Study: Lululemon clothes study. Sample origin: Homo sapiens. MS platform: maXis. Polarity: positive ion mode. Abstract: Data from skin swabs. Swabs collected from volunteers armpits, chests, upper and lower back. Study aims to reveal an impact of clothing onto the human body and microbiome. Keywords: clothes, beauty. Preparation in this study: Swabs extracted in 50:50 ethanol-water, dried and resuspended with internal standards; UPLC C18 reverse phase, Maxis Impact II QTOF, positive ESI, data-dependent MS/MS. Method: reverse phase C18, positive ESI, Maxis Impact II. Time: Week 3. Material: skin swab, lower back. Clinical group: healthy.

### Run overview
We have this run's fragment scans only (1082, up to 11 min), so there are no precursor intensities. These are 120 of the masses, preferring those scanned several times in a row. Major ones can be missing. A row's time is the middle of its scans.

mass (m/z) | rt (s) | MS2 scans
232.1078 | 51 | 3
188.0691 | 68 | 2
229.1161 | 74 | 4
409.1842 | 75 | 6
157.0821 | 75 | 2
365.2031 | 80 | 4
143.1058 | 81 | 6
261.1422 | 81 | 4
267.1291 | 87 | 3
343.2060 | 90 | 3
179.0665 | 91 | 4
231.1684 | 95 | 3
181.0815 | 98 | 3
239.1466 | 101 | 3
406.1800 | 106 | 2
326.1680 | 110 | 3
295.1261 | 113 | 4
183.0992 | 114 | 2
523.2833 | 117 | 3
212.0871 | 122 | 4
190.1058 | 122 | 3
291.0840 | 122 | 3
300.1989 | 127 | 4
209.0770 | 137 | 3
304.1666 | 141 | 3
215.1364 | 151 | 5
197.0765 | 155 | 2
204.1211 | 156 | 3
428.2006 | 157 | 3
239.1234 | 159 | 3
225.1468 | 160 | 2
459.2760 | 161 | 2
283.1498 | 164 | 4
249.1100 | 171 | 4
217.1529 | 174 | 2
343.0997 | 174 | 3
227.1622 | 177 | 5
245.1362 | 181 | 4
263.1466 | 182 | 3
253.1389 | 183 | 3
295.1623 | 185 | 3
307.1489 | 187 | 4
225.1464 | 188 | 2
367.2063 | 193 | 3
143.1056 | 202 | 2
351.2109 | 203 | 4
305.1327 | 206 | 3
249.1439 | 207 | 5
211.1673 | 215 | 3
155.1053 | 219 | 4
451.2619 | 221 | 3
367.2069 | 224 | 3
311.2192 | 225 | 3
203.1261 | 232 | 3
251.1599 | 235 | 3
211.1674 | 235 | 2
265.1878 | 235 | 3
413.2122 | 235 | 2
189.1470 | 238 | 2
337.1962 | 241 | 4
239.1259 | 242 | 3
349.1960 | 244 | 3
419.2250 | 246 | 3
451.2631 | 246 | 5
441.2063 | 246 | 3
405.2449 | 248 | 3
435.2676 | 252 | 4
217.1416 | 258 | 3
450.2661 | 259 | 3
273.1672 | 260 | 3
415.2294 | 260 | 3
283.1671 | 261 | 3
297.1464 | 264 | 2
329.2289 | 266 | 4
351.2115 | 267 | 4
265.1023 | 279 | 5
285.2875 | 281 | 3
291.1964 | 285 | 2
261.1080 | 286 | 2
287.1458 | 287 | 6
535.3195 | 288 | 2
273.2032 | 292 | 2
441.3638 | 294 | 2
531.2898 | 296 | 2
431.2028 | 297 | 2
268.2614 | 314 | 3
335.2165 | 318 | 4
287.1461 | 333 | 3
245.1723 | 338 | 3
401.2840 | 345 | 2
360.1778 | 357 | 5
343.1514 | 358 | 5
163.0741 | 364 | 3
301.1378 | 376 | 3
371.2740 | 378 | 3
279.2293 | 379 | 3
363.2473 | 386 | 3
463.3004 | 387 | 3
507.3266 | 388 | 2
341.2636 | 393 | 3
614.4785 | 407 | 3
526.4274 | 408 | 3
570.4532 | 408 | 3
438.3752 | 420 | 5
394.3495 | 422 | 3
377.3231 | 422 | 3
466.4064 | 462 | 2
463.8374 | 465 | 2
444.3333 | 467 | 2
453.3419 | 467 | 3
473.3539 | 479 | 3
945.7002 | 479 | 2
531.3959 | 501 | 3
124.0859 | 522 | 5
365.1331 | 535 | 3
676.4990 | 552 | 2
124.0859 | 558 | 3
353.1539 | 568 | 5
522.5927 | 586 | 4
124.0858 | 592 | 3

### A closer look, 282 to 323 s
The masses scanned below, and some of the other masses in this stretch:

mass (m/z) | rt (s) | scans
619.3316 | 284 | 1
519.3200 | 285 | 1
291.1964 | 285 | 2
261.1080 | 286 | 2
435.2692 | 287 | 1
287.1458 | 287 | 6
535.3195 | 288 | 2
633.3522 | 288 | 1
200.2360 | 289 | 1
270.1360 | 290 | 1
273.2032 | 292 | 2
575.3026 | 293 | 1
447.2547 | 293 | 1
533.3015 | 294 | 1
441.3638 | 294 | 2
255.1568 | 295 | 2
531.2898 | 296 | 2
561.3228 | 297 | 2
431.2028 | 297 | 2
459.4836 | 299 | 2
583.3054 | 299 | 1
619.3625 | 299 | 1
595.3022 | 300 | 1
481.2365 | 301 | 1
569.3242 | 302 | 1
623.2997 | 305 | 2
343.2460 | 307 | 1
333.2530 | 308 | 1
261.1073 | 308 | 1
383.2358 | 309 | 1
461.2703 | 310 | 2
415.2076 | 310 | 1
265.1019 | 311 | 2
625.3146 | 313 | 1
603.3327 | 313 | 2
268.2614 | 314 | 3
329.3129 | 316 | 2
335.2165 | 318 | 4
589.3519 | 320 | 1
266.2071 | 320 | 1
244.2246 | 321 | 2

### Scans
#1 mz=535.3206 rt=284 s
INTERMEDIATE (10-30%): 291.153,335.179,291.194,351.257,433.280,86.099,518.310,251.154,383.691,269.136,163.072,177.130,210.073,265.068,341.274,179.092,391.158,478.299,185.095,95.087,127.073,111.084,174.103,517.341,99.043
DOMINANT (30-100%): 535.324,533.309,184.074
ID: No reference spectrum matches. Formula: undetermined. Low-mass fragments fit 95.087 C7H11+.

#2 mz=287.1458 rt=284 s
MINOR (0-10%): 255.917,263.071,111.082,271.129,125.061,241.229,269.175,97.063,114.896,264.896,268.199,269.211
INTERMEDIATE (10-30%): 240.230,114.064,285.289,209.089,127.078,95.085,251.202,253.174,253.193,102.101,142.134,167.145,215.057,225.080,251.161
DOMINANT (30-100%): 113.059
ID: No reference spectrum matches. Formula: undetermined. Low-mass fragments fit 102.101 C4H12N3+.

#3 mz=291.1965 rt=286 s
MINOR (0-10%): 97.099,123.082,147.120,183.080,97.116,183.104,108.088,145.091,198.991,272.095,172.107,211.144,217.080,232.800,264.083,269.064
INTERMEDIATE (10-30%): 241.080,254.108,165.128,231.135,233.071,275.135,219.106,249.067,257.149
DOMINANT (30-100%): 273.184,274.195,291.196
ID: Ion formula probably C18H27O3+. Estimated probability 0.68.
Annotated peaks: 123.082: C8H11O+ (loss of C10H16O2) | 165.128: C11H17O+ (loss of C7H10O2) | 273.184: C18H25O2+ (loss of H2O) | 291.196: C18H27O3+ precursor

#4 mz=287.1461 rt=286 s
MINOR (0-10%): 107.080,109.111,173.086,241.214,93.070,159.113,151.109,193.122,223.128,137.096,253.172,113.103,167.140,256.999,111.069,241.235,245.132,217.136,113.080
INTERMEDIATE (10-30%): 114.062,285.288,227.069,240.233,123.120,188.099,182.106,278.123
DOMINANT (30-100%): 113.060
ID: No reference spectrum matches. Formula: undetermined. Low-mass fragments fit 107.080 C3H11N2O2+.

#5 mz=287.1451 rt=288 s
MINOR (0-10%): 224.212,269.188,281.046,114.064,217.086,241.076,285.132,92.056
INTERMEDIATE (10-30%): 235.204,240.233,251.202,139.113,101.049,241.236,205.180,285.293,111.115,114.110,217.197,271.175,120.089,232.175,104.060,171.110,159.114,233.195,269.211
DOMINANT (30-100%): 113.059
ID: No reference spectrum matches. Formula: undetermined. Precursor loses C6H8O6 to 111.115. Low-mass fragments fit 139.113 C9H15O+, 111.115 C8H15+.

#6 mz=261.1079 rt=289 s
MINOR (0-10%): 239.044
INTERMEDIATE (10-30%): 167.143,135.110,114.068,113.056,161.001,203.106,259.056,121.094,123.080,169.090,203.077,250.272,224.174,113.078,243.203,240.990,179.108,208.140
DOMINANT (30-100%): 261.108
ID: Ion formula probably C13H18NaO4+. This ion alone may not settle the call.

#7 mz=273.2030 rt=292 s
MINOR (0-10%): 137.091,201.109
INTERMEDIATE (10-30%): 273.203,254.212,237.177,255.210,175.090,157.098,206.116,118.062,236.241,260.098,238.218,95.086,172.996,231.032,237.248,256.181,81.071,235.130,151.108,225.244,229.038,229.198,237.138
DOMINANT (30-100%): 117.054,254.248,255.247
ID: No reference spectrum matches. Formula: undetermined. Low-mass fragments fit 117.054 C5H9O3+, 81.071 C6H9+.

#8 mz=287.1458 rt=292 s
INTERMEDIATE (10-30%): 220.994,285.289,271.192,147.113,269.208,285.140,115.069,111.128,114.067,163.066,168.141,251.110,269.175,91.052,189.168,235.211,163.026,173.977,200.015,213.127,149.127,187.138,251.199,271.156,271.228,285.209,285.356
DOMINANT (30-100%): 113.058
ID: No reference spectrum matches. Formula: undetermined. Precursor loses H3PO4 to 189.168. Low-mass fragments fit 149.127 C6H17N2O2+.

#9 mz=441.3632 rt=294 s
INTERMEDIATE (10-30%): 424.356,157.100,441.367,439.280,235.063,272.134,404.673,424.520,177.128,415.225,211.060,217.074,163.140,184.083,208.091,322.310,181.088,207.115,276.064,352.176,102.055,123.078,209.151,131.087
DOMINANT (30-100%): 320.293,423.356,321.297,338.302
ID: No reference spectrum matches. Formula: undetermined. Precursor loses H2O to 423.356. Low-mass fragments fit 102.055 C4H8NO2+.

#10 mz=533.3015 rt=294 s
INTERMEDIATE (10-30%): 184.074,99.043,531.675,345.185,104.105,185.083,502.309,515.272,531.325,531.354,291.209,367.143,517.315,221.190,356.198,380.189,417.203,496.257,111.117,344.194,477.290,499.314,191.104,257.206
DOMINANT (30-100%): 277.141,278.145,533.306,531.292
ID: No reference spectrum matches. Formula: undetermined. Precursor loses H2S to 499.314. Low-mass fragments fit 111.117 C8H15+.

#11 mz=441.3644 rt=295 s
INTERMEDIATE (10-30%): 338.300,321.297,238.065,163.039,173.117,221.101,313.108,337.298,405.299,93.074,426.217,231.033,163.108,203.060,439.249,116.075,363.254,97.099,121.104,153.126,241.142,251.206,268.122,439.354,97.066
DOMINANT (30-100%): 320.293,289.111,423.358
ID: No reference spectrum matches. Formula: undetermined. Precursor loses H2O to 423.358.

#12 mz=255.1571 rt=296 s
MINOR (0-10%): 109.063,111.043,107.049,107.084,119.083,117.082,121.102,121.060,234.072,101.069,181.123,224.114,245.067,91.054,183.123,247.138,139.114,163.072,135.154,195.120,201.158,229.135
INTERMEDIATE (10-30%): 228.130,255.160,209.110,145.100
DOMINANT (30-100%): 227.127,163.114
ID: C14H23O4+; most likely C14H22O4 as [M+H]+. No structure assigned. This scan alone may not settle the call. Estimated probability 0.90.
Annotated peaks: 91.054: C7H7+ (loss of C7H16O4) | 107.049: C7H7O+ (loss of C7H16O3) | 107.084: C8H11+ (loss of C6H12O4) | 109.063: C7H9O+ (loss of C7H14O3) | 111.043: C6H7O2+ (loss of C8H16O2) | 121.102: C9H13+ (loss of C5H10O4) | 139.114: C9H15O+ (loss of C5H8O3) | 145.100: C11H13+ | 163.114: C11H15O+ (loss of C3H8O3) | 181.123: C11H17O2+ (loss of C3H6O2) | 227.127: C12H19O4+ (loss of C2H4) | 255.160: C14H23O4+ precursor

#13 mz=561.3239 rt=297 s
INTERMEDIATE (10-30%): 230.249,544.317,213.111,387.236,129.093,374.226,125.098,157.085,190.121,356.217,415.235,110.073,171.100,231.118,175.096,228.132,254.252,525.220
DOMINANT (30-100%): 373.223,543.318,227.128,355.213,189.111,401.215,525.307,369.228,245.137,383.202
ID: Ion formula probably C28H49O11+.
Annotated peaks: 157.085: C8H13O3+ | 171.100: C9H15O3+ | 175.096: C8H15O4+ | 189.111: C9H17O4+ | 213.111: C11H17O4+ | 227.128: C12H19O4+ | 231.118: C18H15+ | 245.137: C12H21O5+ | 355.213: C19H31O6+ | 369.228: C20H33O6+ (loss of C8H16O5) | 373.223: C19H33O7+ (loss of C9H16O4) | 387.236: C20H35O7+ (loss of C8H14O4) | 401.215: C20H33O8+ (loss of C8H16O3) | 415.235: C21H35O8+ (loss of C7H14O3) | 525.307: C28H45O9+ (loss of 2 H2O) | 543.318: C28H47O10+ (loss of H2O)

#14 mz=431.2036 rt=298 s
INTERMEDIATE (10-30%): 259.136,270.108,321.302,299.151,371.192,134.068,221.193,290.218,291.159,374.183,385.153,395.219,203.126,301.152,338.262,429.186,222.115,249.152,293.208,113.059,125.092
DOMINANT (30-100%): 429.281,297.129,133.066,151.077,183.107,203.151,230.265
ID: Ion formula probably C24H31O7+. This scan alone may not settle the call. Some main peaks are unassigned, so the spectrum may be mixed.

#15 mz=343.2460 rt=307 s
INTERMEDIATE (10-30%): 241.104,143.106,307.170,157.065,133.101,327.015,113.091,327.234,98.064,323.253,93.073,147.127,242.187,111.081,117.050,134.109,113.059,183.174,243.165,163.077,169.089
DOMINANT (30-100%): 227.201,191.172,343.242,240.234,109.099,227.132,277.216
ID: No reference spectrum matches. Formula: undetermined.

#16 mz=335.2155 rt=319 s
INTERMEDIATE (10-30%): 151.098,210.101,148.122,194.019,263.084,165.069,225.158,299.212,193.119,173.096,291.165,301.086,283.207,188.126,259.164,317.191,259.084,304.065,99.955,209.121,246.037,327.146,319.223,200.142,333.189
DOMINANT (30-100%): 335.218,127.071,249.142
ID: Ion formula probably C18H32NaO4+. This ion alone may not settle the call. Some main peaks are unassigned, so the spectrum may be mixed.

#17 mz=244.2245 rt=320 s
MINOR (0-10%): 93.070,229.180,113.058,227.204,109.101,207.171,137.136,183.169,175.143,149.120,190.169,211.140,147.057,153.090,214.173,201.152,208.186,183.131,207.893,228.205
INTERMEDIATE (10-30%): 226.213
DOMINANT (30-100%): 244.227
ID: Ion formula probably C14H30NO2+. This scan alone may not settle the call.

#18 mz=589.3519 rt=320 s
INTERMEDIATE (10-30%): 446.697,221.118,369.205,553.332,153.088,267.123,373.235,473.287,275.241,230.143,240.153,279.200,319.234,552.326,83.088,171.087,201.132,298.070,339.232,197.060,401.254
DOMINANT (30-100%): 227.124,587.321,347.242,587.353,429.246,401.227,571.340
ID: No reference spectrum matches. Formula: undetermined. Precursor loses H2O to 571.340, 2 H2O to 553.332.

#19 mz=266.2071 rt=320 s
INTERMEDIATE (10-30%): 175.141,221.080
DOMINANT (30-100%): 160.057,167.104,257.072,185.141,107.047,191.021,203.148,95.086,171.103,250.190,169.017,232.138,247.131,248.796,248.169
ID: Ion formula probably C14H29NNaO2+. This ion alone may not settle the call.

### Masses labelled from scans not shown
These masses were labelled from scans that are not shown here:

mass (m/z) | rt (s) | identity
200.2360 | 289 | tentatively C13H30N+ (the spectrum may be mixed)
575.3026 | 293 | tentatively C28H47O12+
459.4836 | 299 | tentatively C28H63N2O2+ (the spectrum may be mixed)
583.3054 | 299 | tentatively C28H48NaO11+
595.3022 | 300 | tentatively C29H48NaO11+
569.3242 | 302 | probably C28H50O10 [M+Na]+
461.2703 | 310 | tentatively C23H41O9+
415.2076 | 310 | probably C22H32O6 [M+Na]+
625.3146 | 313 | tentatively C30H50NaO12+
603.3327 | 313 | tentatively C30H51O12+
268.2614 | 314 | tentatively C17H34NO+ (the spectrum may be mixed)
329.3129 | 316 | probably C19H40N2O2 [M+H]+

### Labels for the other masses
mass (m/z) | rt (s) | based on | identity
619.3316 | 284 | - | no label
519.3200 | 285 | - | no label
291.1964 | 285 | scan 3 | tentatively C18H27O3+
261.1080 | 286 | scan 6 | tentatively C13H18NaO4+
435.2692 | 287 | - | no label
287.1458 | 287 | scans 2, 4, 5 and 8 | no label
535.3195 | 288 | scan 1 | no label
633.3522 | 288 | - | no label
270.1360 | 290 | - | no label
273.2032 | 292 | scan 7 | no label
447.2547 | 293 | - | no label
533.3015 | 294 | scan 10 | no label
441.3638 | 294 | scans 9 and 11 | no label
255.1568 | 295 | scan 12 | probably C14H22O4 [M+H]+
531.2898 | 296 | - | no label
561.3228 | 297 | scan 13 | tentatively C28H49O11+
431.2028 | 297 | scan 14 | tentatively C24H31O7+ (the spectrum may be mixed)
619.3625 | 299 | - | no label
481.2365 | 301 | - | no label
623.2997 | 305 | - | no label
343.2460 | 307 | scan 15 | no label
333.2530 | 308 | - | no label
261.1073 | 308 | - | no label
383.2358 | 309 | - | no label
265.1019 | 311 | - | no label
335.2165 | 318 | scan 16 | tentatively C18H32NaO4+ (the spectrum may be mixed)
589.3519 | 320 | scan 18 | no label
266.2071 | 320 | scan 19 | tentatively C14H29NNaO2+
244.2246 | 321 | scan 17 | tentatively C14H30NO2+